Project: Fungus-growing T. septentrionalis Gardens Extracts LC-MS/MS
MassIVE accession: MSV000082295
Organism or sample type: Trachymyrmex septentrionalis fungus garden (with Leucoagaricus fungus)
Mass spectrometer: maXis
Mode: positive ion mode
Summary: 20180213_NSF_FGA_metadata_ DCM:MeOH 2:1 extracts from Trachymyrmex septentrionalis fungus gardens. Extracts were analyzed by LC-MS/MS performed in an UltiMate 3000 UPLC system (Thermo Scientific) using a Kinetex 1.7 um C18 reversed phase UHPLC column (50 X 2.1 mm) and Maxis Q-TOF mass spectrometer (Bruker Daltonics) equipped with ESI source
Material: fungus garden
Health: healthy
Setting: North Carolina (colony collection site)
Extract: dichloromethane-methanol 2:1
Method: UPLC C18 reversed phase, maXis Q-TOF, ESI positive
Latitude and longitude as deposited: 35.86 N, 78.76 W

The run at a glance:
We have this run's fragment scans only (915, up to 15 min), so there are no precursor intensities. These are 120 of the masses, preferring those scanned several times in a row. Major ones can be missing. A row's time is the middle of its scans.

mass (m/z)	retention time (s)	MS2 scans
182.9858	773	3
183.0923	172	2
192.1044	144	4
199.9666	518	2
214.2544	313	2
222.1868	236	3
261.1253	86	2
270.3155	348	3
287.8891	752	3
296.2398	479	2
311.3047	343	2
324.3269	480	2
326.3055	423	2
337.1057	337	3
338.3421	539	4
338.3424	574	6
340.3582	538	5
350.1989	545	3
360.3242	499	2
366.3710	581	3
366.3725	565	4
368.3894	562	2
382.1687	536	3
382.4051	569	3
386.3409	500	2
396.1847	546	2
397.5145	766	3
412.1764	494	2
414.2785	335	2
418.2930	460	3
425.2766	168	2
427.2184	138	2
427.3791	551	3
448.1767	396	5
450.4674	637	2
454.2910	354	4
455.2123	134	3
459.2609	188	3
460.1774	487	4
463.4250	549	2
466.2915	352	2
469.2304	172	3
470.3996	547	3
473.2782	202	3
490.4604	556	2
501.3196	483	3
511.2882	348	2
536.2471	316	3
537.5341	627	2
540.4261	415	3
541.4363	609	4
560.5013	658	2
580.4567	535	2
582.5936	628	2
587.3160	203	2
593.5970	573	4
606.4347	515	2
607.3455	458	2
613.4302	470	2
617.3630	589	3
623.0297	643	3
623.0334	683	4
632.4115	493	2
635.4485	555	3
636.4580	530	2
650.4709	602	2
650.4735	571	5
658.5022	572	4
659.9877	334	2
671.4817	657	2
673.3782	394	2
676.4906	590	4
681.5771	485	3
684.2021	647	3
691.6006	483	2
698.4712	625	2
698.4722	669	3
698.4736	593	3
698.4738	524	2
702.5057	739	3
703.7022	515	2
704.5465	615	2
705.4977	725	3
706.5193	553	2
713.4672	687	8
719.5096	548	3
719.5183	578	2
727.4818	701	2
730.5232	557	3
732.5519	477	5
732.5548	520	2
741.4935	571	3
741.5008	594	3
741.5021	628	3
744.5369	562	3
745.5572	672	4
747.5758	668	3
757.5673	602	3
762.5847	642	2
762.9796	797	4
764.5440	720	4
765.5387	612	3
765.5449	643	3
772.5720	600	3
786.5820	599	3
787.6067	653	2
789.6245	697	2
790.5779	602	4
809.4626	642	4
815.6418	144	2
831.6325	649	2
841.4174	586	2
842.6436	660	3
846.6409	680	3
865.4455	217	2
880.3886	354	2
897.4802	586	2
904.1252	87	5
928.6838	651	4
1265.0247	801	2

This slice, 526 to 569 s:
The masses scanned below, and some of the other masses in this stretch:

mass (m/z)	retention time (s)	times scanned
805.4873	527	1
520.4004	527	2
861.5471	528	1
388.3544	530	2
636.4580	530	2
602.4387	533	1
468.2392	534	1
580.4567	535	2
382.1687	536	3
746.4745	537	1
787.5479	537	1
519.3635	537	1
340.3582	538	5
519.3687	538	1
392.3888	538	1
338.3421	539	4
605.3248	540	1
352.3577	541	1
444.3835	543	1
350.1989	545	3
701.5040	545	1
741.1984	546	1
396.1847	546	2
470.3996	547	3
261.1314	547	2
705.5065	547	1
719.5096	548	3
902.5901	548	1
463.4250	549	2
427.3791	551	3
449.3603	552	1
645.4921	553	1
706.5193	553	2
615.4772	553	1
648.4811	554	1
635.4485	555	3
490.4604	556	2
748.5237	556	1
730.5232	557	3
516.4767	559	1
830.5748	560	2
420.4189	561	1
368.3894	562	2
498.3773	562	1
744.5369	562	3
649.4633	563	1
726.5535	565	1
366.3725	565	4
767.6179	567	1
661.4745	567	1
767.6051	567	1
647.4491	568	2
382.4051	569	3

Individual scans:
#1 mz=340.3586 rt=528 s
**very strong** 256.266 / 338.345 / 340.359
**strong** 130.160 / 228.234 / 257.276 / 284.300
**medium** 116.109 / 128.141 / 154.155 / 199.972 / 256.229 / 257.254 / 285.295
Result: Composition C22H46NO+; not identified further. A better scan would help confirm this. Some main peaks are unassigned, so the spectrum may be mixed.

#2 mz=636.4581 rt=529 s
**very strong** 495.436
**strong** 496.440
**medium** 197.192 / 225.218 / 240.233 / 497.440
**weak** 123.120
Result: PE 28:0, C33H66NO8P, [M+H]+; phosphatidylethanolamine by its class-specific fragments.
Fragment ions: 240.233 C15H30NO+

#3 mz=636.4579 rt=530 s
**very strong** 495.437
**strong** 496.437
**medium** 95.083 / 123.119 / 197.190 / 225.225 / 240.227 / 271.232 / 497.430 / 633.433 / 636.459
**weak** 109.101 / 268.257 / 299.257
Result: PE 28:0, C33H66NO8P, [M+H]+; phosphatidylethanolamine by its class-specific fragments. Sum composition; the individual chains are not resolved.
Fragment ions: 636.459 C33H67NO8P+ (precursor); 496.437 C30H58NO4+; 495.437 C31H59O4+; 299.257 C18H35O3+; 197.190 C13H25O+; 109.101 C8H13+

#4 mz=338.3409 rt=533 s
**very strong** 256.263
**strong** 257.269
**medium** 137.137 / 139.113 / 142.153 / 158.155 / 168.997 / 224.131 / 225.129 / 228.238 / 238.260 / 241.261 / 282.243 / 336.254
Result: Composition C22H44NO+; not identified further.
Fragment ions: 256.263 C16H34NO+ (C6H10 lost); 158.155 C9H20NO+; 139.113 C9H15O+

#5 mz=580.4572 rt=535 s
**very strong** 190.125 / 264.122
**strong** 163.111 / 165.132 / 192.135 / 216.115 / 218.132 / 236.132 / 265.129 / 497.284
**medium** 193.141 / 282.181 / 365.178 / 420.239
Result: Ion formula probably C34H62NO6+. This ion alone may not settle the call. Some main peaks are unassigned, so the spectrum may be mixed.

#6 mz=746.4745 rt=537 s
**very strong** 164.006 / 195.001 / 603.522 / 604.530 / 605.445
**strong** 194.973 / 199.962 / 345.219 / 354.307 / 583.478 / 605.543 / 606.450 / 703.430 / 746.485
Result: Ion formula probably C40H70NNaO8P+.
Fragment ions: 703.430 C38H65NaO8P+ (C2H5N lost); 604.530 C38H70NO4+

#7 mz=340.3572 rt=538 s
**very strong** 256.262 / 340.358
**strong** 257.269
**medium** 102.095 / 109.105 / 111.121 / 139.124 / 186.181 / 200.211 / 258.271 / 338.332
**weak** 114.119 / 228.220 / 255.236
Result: Ion formula probably C22H46NO+. A better scan would help confirm this.
Ranked candidates for C22H45NO [M+H]+: N-hexylhexadecanamide, CCCCCCCCCCCCCCCC(=O)NCCCCCC (0.31); other (0.69)
Fragment ions: 340.358 C22H46NO+ (precursor); 256.262 C16H34NO+ (C6H12 lost)

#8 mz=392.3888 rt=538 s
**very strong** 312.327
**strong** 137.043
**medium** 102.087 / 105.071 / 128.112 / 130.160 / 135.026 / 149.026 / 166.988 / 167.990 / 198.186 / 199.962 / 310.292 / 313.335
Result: Small ions: 105.071 C8H9+. Candidate ion formulas, none certain: C26H50NO+ 0.47.

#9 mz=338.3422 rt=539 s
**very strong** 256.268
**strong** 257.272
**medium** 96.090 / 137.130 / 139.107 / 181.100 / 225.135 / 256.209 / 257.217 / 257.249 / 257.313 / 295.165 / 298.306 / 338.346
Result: Ion formula probably C22H44NO+. Some main peaks are unassigned, so the spectrum may be mixed.

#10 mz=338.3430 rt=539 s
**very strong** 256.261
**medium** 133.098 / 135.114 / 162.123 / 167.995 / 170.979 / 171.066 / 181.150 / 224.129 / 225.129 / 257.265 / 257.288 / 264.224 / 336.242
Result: Ion formula probably C22H44NO+. A better scan would help confirm this.

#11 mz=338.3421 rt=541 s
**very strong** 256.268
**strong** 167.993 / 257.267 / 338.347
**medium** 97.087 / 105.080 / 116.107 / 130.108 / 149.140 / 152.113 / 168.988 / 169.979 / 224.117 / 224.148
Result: Composition C22H44NO+; not identified further. A better scan would help confirm this. Some main peaks are unassigned, so the spectrum may be mixed.

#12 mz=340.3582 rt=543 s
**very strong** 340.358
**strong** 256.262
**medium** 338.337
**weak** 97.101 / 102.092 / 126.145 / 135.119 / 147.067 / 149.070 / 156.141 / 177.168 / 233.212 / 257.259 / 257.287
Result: Ion formula probably C22H46NO+.

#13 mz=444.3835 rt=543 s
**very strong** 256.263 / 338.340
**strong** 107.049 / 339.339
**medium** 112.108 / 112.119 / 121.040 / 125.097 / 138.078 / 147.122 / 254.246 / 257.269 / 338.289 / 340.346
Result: Ion formula probably C29H50NO2+.
Fragment ions: 338.340 C22H44NO+; 256.263 C16H34NO+; 125.097 C8H13O+; 107.049 C7H7O+

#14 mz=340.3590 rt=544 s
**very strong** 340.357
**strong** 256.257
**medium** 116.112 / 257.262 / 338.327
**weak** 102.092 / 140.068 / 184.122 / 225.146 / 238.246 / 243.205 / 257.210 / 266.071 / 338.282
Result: Composition C22H46NO+; not identified further. A better scan would help confirm this.

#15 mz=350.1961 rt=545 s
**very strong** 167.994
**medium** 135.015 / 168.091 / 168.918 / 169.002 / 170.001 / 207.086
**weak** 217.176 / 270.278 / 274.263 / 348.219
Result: Ion formula probably C20H32NS2+. A better scan would help confirm this.
Ranked candidates for C20H31NS2 [M+H]+: 2-(2-pentyloctylsulfanyl)-1,3-benzothiazole, CCCCCCC(CCCCC)CSc1nc2ccccc2s1 (0.17); other (0.83)
Fragment ions: 169.002 C7H7NS2+•; 167.994 C7H6NS2+

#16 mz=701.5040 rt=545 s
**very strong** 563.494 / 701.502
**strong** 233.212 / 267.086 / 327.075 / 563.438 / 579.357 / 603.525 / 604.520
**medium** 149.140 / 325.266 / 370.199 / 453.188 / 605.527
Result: Mass differences fit H3PO4 to 603.525. Small ions: 149.140 C5H17N4O+.

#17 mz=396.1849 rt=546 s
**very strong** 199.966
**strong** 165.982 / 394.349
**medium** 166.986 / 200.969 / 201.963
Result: Ion formula probably C21H34NS3+. A better scan would help confirm this. Some main peaks are unassigned, so the spectrum may be mixed.

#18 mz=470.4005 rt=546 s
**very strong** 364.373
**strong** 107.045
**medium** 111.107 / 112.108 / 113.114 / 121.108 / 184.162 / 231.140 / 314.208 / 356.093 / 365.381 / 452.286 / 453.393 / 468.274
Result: Candidate ion formulas, none certain: C31H52NO2+ 0.21.

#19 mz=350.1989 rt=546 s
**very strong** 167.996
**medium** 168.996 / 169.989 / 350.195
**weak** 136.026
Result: Ion formula probably C20H32NS2+. A better scan would help confirm this. Some main peaks are unassigned, so the spectrum may be mixed.

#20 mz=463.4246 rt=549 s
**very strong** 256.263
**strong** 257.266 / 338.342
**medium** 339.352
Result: Ion formula probably C29H55N2O2+.
Ranked candidates for C29H54N2O2 [M+H]+: N-cyclohexyl-N-(cyclohexylcarbamoyl)hexadecanamide, CCCCCCCCCCCCCCCC(=O)N(C(=O)NC1CCCCC1)C1CCCCC1 (0.31); other (0.69)
Fragment ions: 338.342 C22H44NO+; 256.263 C16H34NO+

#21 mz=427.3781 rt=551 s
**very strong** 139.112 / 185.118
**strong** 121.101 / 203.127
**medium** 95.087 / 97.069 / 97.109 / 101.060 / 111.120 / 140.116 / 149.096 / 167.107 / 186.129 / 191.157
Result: Likely formula C26H50O4 ([M+H]+, ion C26H51O4+). Likely class: Fatty Acyls.
Ranked candidates for C26H50O4 [M+H]+: Dioctyl sebacate, CCCCCCCCOC(=O)CCCCCCCCC(=O)OCCCCCCCC (0.09); Hexacosanedioate, O=C(O)CCCCCCCCCCCCCCCCCCCCCCCCC(=O)O (0.07); other (0.84)
Fragment ions: 203.127 C10H19O4+; 185.118 C10H17O3+; 167.107 C10H15O2+; 149.096 C10H13O+; 139.112 C9H15O+; 121.101 C9H13+; 101.060 C5H9O2+

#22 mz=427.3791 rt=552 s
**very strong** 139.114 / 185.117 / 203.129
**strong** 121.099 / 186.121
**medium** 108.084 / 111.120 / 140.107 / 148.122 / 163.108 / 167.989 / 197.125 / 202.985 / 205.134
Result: Likely formula C26H50O4 ([M+H]+, ion C26H51O4+).

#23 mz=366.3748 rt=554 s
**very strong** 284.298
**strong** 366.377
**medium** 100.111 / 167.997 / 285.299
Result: Composition C24H48NO+; not identified further. A better scan would help confirm this. Some main peaks are unassigned, so the spectrum may be mixed.

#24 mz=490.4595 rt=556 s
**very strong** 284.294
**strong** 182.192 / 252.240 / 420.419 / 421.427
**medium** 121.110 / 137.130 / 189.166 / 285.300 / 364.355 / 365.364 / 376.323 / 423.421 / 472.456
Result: Candidate ion formulas, none certain: C32H60NO2+ 0.60. Assuming C32H60NO2+: fragments: 423.421 C28H55O2+, 420.419 C28H54NO+, 376.323 C24H42NO2+, 364.355 C24H46NO+, 284.294 C18H38NO+, 182.192 C12H24N+.

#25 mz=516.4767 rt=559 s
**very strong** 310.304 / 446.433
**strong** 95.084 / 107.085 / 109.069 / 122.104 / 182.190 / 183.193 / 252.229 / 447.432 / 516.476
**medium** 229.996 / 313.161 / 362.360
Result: Ion formula probably C34H62NO2+. Some main peaks are unassigned, so the spectrum may be mixed.

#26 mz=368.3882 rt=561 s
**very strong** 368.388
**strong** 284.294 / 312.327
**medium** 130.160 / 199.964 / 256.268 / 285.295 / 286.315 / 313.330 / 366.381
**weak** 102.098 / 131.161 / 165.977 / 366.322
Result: Likely formula C24H49NO ([M+H]+, ion C24H50NO+). A better scan would help confirm this.
Ranked candidates for C24H49NO [M+H]+: N-hexyloctadecanamide, CCCCCCCCCCCCCCCCCC(=O)NCCCCCC (0.25); N-(3,3-dimethylbutyl)octadecanamide, CCCCCCCCCCCCCCCCCC(=O)NCCC(C)(C)C (0.03); other (0.72)
Fragment ions: 368.388 C24H50NO+ (precursor); 312.327 C20H42NO+ (C4H8 lost); 284.294 C18H38NO+ (C6H12 lost); 130.160 C8H20N+

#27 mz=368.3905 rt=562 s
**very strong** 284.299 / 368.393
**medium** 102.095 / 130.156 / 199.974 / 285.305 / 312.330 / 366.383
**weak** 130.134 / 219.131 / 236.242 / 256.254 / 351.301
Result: Mass differences fit C4H8 to 312.330. Small ions: 130.134 C6H16N3+.

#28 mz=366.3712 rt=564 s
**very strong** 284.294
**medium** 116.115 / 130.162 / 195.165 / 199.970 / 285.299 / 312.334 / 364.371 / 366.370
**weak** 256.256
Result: [M+H]+ of C24H47NO; probably N-cyclohexyloctadecanamide, CCCCCCCCCCCCCCCCCC(=O)NC1CCCCC1 or a near isomer. A better scan would help confirm this.
Fragment ions: 366.370 C24H48NO+ (precursor); 284.294 C18H38NO+ (C6H10 lost)

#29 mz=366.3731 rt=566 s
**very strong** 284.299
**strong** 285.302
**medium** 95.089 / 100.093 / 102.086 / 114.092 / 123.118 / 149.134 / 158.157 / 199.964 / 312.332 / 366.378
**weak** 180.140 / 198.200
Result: Ion formula probably C24H48NO+. Some main peaks are unassigned, so the spectrum may be mixed.

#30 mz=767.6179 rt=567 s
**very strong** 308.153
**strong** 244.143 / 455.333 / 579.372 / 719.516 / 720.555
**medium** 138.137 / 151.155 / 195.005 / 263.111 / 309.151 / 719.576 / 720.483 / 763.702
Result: No confident match or formula.

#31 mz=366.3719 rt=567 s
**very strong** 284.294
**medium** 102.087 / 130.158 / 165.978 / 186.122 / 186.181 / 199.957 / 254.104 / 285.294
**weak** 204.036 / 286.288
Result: [M+H]+ of C24H47NO; probably N-cyclohexyloctadecanamide, CCCCCCCCCCCCCCCCCC(=O)NC1CCCCC1 or a near isomer. A better scan would help confirm this.
Fragment ions: 284.294 C18H38NO+ (C6H10 lost)

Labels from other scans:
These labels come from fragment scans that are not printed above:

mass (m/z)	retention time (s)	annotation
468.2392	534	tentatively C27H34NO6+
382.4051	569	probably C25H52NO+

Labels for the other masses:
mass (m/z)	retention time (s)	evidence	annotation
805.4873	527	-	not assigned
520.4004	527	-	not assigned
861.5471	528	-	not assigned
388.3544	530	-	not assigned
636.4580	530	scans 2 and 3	PE 28:0, C33H66NO8P [M+H]+
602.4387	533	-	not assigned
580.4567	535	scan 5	tentatively C34H62NO6+ (the spectrum may be mixed)
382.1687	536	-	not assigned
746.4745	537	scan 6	tentatively C40H70NNaO8P+
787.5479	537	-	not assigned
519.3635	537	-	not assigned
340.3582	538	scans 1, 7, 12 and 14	probably C22H46NO+ (the spectrum may be mixed)
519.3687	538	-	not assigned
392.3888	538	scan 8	not assigned
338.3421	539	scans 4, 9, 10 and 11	C22H44NO+
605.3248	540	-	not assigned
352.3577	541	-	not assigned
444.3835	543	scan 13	tentatively C29H50NO2+
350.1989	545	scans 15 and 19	tentatively C20H32NS2+
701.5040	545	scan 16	not assigned
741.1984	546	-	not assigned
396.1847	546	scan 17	tentatively C21H34NS3+ (the spectrum may be mixed)
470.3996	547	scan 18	not assigned
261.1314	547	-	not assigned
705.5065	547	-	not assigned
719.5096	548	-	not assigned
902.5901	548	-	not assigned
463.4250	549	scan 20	tentatively C29H55N2O2+
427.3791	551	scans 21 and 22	probably C26H50O4 [M+H]+
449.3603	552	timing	probably [M+Na]+ of the molecule that gives 427.3791 (C26H50O4)
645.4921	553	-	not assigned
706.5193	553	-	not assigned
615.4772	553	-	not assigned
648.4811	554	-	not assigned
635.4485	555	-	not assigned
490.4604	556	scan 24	not assigned
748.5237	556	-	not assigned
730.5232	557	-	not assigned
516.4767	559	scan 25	tentatively C34H62NO2+ (the spectrum may be mixed)
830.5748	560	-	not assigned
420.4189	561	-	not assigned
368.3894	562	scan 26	probably C24H49NO [M+H]+
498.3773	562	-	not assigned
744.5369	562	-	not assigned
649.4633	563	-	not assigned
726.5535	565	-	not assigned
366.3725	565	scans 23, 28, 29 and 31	likely N-cyclohexyloctadecanamide or an isomer, C24H47NO [M+H]+, usually a lab contaminant
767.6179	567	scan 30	not assigned
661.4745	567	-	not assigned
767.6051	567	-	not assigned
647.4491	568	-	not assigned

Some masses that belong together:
- At 551 s, 2 masses probably come from one molecule, C26H50O4: 427.3791 [M+H]+ and 449.3603 [M+Na]+.